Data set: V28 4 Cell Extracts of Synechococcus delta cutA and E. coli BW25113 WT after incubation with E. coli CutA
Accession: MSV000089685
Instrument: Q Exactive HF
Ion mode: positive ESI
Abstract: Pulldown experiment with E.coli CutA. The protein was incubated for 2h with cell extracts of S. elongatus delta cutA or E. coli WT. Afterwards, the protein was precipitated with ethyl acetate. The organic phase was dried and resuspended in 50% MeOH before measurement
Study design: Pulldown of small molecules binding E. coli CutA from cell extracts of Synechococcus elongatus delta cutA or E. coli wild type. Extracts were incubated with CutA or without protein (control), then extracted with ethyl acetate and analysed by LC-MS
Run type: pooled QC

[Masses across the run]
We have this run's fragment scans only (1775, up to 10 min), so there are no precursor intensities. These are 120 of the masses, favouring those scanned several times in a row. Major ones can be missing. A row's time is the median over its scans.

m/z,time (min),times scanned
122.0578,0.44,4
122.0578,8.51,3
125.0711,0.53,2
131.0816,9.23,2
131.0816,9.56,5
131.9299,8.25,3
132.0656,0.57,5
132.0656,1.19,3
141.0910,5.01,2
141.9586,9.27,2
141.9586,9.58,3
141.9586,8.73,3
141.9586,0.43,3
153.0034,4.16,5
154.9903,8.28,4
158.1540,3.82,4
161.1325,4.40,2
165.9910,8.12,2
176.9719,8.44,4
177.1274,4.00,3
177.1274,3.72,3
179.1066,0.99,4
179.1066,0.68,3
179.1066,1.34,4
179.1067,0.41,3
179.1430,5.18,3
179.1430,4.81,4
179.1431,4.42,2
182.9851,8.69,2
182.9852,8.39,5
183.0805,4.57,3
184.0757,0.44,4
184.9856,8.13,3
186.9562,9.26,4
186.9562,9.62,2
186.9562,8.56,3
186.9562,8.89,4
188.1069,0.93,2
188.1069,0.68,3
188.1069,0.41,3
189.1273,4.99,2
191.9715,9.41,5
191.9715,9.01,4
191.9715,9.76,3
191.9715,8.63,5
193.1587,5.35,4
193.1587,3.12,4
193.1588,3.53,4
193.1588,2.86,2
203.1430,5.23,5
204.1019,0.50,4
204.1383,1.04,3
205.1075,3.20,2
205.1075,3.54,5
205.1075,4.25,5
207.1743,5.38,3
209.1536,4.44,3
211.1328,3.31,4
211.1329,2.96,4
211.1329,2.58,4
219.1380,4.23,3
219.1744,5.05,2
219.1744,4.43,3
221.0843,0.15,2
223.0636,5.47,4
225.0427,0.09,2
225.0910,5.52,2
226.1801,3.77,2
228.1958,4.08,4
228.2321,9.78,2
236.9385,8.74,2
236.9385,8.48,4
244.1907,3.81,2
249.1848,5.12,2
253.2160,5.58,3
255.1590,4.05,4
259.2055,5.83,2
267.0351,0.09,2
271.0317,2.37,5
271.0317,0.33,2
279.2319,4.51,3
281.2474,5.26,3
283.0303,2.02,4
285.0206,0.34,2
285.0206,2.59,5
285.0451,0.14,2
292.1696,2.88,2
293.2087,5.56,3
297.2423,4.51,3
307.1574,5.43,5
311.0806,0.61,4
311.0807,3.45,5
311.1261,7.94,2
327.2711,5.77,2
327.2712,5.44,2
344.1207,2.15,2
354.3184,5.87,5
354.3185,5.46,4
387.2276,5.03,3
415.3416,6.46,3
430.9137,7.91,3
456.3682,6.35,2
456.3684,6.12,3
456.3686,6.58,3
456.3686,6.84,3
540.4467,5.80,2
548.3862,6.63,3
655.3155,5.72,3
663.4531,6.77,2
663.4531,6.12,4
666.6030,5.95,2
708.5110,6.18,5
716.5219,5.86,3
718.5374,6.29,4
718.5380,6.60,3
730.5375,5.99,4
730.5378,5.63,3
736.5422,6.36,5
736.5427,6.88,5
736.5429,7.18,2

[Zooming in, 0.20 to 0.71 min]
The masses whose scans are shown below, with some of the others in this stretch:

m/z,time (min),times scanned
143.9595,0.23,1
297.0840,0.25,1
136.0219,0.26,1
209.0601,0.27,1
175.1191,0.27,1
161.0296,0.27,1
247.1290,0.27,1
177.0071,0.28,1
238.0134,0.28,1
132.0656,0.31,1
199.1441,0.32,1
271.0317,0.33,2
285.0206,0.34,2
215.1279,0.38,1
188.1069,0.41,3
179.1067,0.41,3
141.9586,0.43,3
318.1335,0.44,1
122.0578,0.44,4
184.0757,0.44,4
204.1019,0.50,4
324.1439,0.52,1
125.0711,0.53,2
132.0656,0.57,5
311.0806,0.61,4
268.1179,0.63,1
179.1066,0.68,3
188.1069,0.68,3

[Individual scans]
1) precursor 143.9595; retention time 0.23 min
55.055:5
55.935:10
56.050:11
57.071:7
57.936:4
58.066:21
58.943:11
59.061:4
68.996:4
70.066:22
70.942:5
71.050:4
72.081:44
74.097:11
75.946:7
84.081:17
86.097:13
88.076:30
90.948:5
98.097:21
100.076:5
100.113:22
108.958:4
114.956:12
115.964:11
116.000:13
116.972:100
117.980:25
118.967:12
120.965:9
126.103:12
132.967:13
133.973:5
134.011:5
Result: Not annotated.

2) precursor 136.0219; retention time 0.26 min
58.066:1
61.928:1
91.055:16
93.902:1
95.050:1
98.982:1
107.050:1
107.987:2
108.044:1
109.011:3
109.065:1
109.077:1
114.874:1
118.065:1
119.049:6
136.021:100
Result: Tentative composition C7H6NS+.

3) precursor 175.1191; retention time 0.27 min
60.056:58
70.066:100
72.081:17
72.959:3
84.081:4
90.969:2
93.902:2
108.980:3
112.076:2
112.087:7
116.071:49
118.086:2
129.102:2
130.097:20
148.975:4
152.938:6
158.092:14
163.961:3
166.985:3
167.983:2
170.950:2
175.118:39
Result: Arginine, C6H14N4O2, [M+H]+, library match (level 2). SMILES N=C(N)NCCCC(N)C(=O)O Isomers are not excluded. Belongs to Carboxylic acids and derivatives.
Annotated peaks:
- m/z 70.066 C4H8N+
- m/z 72.081 C4H10N+
- m/z 112.087 C5H10N3+ (CH5NO2 lost)
- m/z 116.071 C5H10NO2+ from *CCCC(N)C(=O)O
- m/z 130.097 C5H12N3O+ (CH3NO lost)
- m/z 158.092 C6H12N3O2+ (NH3 lost)
- m/z 175.118 C6H15N4O2+ (precursor)

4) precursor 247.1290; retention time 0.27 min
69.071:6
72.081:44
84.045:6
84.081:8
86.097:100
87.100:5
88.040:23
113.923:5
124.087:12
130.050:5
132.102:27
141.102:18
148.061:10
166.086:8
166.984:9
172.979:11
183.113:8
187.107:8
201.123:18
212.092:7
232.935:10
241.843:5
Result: Likely formula C10H18N2O5 ([M+H]+, ion C10H19N2O5+). (p = 0.94). Likely class: Carboxylic acids and derivatives.
Chance of each structure for C10H18N2O5 [M+H]+:
- 24% Asp-Ile, CCC(C)C(NC(=O)C(N)CC(=O)O)C(=O)O
- 12% aspartylleucine, CC(C)CC(NC(=O)C(N)CC(=O)O)C(=O)O
- 64% something else
Annotated peaks:
- m/z 69.071 C5H9+
- m/z 72.081 C4H10N+
- m/z 84.045 C4H6NO+
- m/z 84.081 C5H10N+
- m/z 86.097 C5H12N+
- m/z 88.040 C3H6NO2+
- m/z 130.050 C5H8NO3+
- m/z 132.102 C6H14NO2+
- m/z 141.102 C7H13N2O+
- m/z 148.061 C5H10NO4+ (C5H9NO lost)
- m/z 166.086 C9H12NO2+
- m/z 183.113 C9H15N2O2+ (CH2O2 + H2O lost)
- m/z 201.123 C9H17N2O3+ (CH2O2 lost)
- m/z 212.092 C10H14NO4+ (H2O + NH3 lost)

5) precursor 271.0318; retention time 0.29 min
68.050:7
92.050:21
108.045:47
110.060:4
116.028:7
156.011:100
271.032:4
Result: C9H10N4O2S2, seen as [M+H]+. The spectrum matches sulfamethizole, Cc1nnc(NS(=O)(=O)c2ccc(N)cc2)s1 (MSI level 2). A positional isomer or stereoisomer could give the same spectrum. (Benzene and substituted derivatives).
Annotated peaks:
- m/z 68.050 C4H6N+
- m/z 92.050 C6H6N+ from *c1ccc(N)cc1
- m/z 108.045 C6H6NO+
- m/z 110.060 C6H8NO+
- m/z 116.028 C3H6N3S+
- m/z 156.011 C6H6NO2S+ from *S(=O)(=O)c1ccc(N)cc1
- m/z 271.032 C9H11N4O2S2+ (precursor)

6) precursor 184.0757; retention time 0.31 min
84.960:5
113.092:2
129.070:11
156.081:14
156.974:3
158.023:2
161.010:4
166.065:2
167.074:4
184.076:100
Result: Composition C12H10NO+; not identified further. (p = 0.99).
Chance of each structure for C12H9NO [M+H]+:
- 16% Phenoxazine, c1ccc2c(c1)Nc1ccccc1O2
- 3% 1,3-dihydrobenzo[de]quinolin-2-one, O=C1Cc2cccc3cccc(c23)N1
- 81% something else
Annotated peaks:
- m/z 129.070 C10H9+ (C2HNO lost)
- m/z 156.081 C11H10N+ (CO lost)
- m/z 166.065 C12H8N+ (H2O lost)
- m/z 167.074 C12H9N+•
- m/z 184.076 C12H10NO+ (precursor)

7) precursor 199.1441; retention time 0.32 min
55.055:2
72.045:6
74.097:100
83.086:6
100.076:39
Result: Composition C10H19N2O2+; not identified further. (p = 0.97).
Annotated peaks:
- m/z 72.045 C3H6NO+
- m/z 74.097 C4H12N+
- m/z 83.086 C6H11+
- m/z 100.076 C5H10NO+ (C5H9NO lost)

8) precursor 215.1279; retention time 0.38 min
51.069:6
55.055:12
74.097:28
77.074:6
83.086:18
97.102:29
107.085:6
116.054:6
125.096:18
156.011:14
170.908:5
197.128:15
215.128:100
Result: Tentative composition C11H19O4+. This spectrum alone may not be enough to confirm it.

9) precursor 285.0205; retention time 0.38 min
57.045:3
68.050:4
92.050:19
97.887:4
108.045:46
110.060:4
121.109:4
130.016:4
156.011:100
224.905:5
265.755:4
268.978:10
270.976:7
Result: [M+H]+, C10H9ClN4O2S, Nc1ccc(S(=O)(=O)Nc2ccc(Cl)nn2)cc1, Sulfachloropyridazine [level 2]. Belongs to Benzenoids / Benzene and substituted derivatives.
Annotated peaks:
- m/z 68.050 C4H6N+
- m/z 92.050 C6H6N+ from *c1ccc(N)cc1
- m/z 108.045 C6H6NO+
- m/z 110.060 C6H8NO+
- m/z 130.016 C4H5ClN3+ from *Nc1ccc(Cl)nn1
- m/z 156.011 C6H6NO2S+ from *S(=O)(=O)c1ccc(N)cc1

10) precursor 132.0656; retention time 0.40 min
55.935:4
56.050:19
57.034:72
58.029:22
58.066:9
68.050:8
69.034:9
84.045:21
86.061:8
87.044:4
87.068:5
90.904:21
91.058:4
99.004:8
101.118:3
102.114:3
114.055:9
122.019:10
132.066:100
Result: Likely formula C5H9NO3 ([M+H]+, ion C5H10NO3+). (p = 0.72).
Chance of each structure for C5H9NO3 [M+H]+:
- 32% [2-(hydroxymethyl)-4,5-dihydro-1,3-oxazol-4-yl]methanol, OCC1=NC(CO)CO1
- 6% 2-(hydroxymethyl)-3,4-dihydro-2H-pyrrole-3,4-diol, OCC1N=CC(O)C1O
- 6% [4-(hydroxymethyl)-5H-1,3-oxazol-4-yl]methanol, OCC1(CO)COC=N1
- 4% 5-(hydroxymethyl)-4,6-dihydro-1,3-oxazin-5-ol, OCC1(O)CN=COC1
- 3% O=CN1CC(O)(CO)C1 (in silico)
- 49% something else
Annotated peaks:
- m/z 56.050 C3H6N+ (C2H4O3 lost)
- m/z 57.034 C3H5O+ (C2H5NO2 lost)
- m/z 58.029 C2H4NO+ (C3H6O2 lost)
- m/z 58.066 C3H8N+ (C2H2O3 lost)
- m/z 68.050 C4H6N+ (CH2O2 + H2O lost)
- m/z 69.034 C4H5O+ (CH5NO2 lost)
- m/z 84.045 C4H6NO+ (CH4O2 lost)
- m/z 86.061 C4H8NO+ (CH2O2 lost)
- m/z 87.044 C4H7O2+ (CH3NO lost)
- m/z 114.055 C5H8NO2+ (H2O lost)
- m/z 132.066 C5H10NO3+ (precursor)

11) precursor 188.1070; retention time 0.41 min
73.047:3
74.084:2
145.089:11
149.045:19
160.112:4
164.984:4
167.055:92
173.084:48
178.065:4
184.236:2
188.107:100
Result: Likely siloxane background ion. (p = 0.95)

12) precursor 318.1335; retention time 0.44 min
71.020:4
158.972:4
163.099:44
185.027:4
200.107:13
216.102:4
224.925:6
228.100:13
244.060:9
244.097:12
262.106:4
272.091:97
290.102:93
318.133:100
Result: Likely formula C17H19NO5 ([M+H]+, ion C17H20NO5+). (p = 0.85).
Annotated peaks:
- m/z 163.099 C10H13NO+•
- m/z 200.107 C13H14NO+
- m/z 216.102 C13H14NO2+
- m/z 228.100 C11H16O5+•
- m/z 244.060 C13H10NO4+ (C4H10O lost)
- m/z 244.097 C14H14NO3+ (C3H6O2 lost)
- m/z 290.102 C15H16NO5+ (C2H4 lost)
- m/z 318.133 C17H20NO5+ (precursor)

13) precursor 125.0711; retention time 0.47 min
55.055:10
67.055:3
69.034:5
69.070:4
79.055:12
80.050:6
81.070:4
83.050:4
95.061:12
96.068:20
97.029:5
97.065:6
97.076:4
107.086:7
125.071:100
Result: Likely formula C6H8N2O ([M+H]+, ion C6H9N2O+). (p = 0.85).
Annotated peaks:
- m/z 55.055 C4H7+ (C2H2N2O lost)
- m/z 67.055 C5H7+ (CH2N2O lost)
- m/z 69.034 C4H5O+ (C2H4N2 lost)
- m/z 69.070 C5H9+ (CN2O lost)
- m/z 80.050 C5H6N+ (CH3NO lost)
- m/z 83.050 C5H7O+ (CH2N2 lost)
- m/z 95.061 C5H7N2+ (CH2O lost)
- m/z 97.076 C5H9N2+ (CO lost)
- m/z 125.071 C6H9N2O+ (precursor)

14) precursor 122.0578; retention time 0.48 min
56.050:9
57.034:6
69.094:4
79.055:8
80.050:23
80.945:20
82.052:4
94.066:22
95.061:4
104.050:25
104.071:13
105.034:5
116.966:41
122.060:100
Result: Likely formula C7H7NO ([M+H]+, ion C7H8NO+). (p = 0.87).
Chance of each structure for C7H7NO [M+H]+:
- 35% 2-Acetylpyridine, CC(=O)c1ccccn1
- 65% something else
Annotated peaks:
- m/z 56.050 C3H6N+ (C4H2O lost)
- m/z 57.034 C3H5O+ (C4H3N lost)
- m/z 79.055 C6H7+ (HNCO lost)
- m/z 80.050 C5H6N+ (C2H2O lost)
- m/z 94.066 C6H8N+ (CO lost)
- m/z 104.050 C7H6N+ (H2O lost)
- m/z 105.034 C7H5O+ (NH3 lost)
- m/z 122.060 C7H8NO+ (precursor)

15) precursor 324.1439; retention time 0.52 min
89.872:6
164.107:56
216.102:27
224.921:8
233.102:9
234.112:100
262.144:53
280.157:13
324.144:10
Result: Tentative composition C16H22NO6+. (p = 0.63).
Annotated peaks:
- m/z 164.107 C10H14NO+
- m/z 216.102 C13H14NO2+
- m/z 233.102 C10H17O6+ (C6H5N lost)
- m/z 234.112 C13H16NO3+ (C3H6O3 lost)
- m/z 262.144 C15H20NO3+ (CH2O3 lost)
- m/z 324.144 C16H22NO6+ (precursor)

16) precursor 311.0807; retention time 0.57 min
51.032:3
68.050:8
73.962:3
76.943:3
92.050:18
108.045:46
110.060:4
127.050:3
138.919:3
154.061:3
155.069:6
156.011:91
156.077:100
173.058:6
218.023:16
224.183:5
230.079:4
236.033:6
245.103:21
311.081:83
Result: [M+H]+ of Sulfadimethoxine (C12H14N4O4S); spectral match. COc1cc(NS(=O)(=O)c2ccc(N)cc2)nc(OC)n1 Regioisomers cannot be ruled out by MS2. (Benzene and substituted derivatives).
Annotated peaks:
- m/z 92.050 C6H6N+ from *c1ccc(N)cc1
- m/z 108.045 C6H6NO+
- m/z 110.060 C6H8NO+
- m/z 127.050 C5H7N2O2+
- m/z 154.061 C6H8N3O2+ from *Nc1cc(OC)nc(OC)n1
- m/z 156.011 C6H6NO2S+ from *S(=O)(=O)c1ccc(N)cc1
- m/z 156.077 C6H10N3O2+ from *Nc1cc(OC)nc(OC)n1
- m/z 218.023 C6H8N3O4S+ from *S(=O)(=O)Nc1cc(OC)nc(OC)n1
- m/z 245.103 C12H13N4O2+ (H2O2S lost)
- m/z 311.081 C12H15N4O4S+ (precursor)

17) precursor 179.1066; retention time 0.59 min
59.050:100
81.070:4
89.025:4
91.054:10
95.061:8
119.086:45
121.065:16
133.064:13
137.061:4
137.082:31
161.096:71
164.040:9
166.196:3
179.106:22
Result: Composition C11H15O2+; not identified further. Possibly formed in the source. (p = 1.00).
Annotated peaks:
- m/z 59.050 C3H7O+
- m/z 91.054 C7H7+ (C4H8O2 lost)
- m/z 119.086 C9H11+ (C2H4O2 lost)
- m/z 121.065 C8H9O+ (C3H6O lost)
- m/z 133.064 C9H9O+ (C2H6O lost)
- m/z 161.096 C11H13O+ (H2O lost)
- m/z 179.106 C11H15O2+ (precursor)

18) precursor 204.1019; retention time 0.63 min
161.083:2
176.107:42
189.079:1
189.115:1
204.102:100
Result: Composition C12H14NO2+; not identified further. (p = 1.00).
Annotated peaks:
- m/z 176.107 C11H14NO+ (CO lost)
- m/z 204.102 C12H14NO2+ (precursor)

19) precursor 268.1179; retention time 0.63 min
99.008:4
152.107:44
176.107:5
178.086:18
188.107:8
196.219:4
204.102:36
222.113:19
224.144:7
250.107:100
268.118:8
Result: Likely formula C13H17NO5 ([M+H]+, ion C13H18NO5+). (p = 0.89).
Annotated peaks:
- m/z 152.107 C9H14NO+
- m/z 176.107 C11H14NO+ (C2H4O4 lost)
- m/z 178.086 C10H12NO2+ (C3H6O3 lost)
- m/z 188.107 C12H14NO+ (CH4O4 lost)
- m/z 204.102 C12H14NO2+ (CH2O2 + H2O lost)
- m/z 222.113 C12H16NO3+ (CH2O2 lost)
- m/z 250.107 C13H16NO4+ (H2O lost)
- m/z 268.118 C13H18NO5+ (precursor)

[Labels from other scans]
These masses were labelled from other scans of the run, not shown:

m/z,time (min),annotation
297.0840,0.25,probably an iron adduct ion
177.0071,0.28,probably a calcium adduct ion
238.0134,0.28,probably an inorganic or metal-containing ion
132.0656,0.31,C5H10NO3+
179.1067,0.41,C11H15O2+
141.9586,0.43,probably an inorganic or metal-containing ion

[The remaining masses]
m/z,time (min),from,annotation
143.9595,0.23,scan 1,unassigned
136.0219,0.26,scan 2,tentatively C7H6NS+
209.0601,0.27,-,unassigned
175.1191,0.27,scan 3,"putatively Arginine, C6H14N4O2 [M+H]+"
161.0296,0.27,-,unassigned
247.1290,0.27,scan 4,probably C10H18N2O5 [M+H]+
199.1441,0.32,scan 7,C10H19N2O2+
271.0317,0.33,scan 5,"putatively sulfamethizole, C9H10N4O2S2 [M+H]+, often an added standard"
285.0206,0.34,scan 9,"putatively Sulfachloropyridazine, C10H9ClN4O2S [M+H]+, often an added standard"
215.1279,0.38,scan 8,tentatively C11H19O4+
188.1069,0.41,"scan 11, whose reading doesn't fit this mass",unassigned
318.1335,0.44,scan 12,probably C17H19NO5 [M+H]+
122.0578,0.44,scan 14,probably C7H7NO [M+H]+
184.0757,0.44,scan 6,C12H10NO+
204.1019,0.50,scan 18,C12H14NO2+
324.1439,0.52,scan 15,tentatively C16H22NO6+
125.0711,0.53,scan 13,probably C6H8N2O [M+H]+
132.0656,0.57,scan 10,probably C5H9NO3 [M+H]+
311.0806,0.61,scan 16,"putatively Sulfadimethoxine, C12H14N4O4S [M+H]+, often an added standard"
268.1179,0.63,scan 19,probably C13H17NO5 [M+H]+
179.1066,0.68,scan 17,C11H15O2+
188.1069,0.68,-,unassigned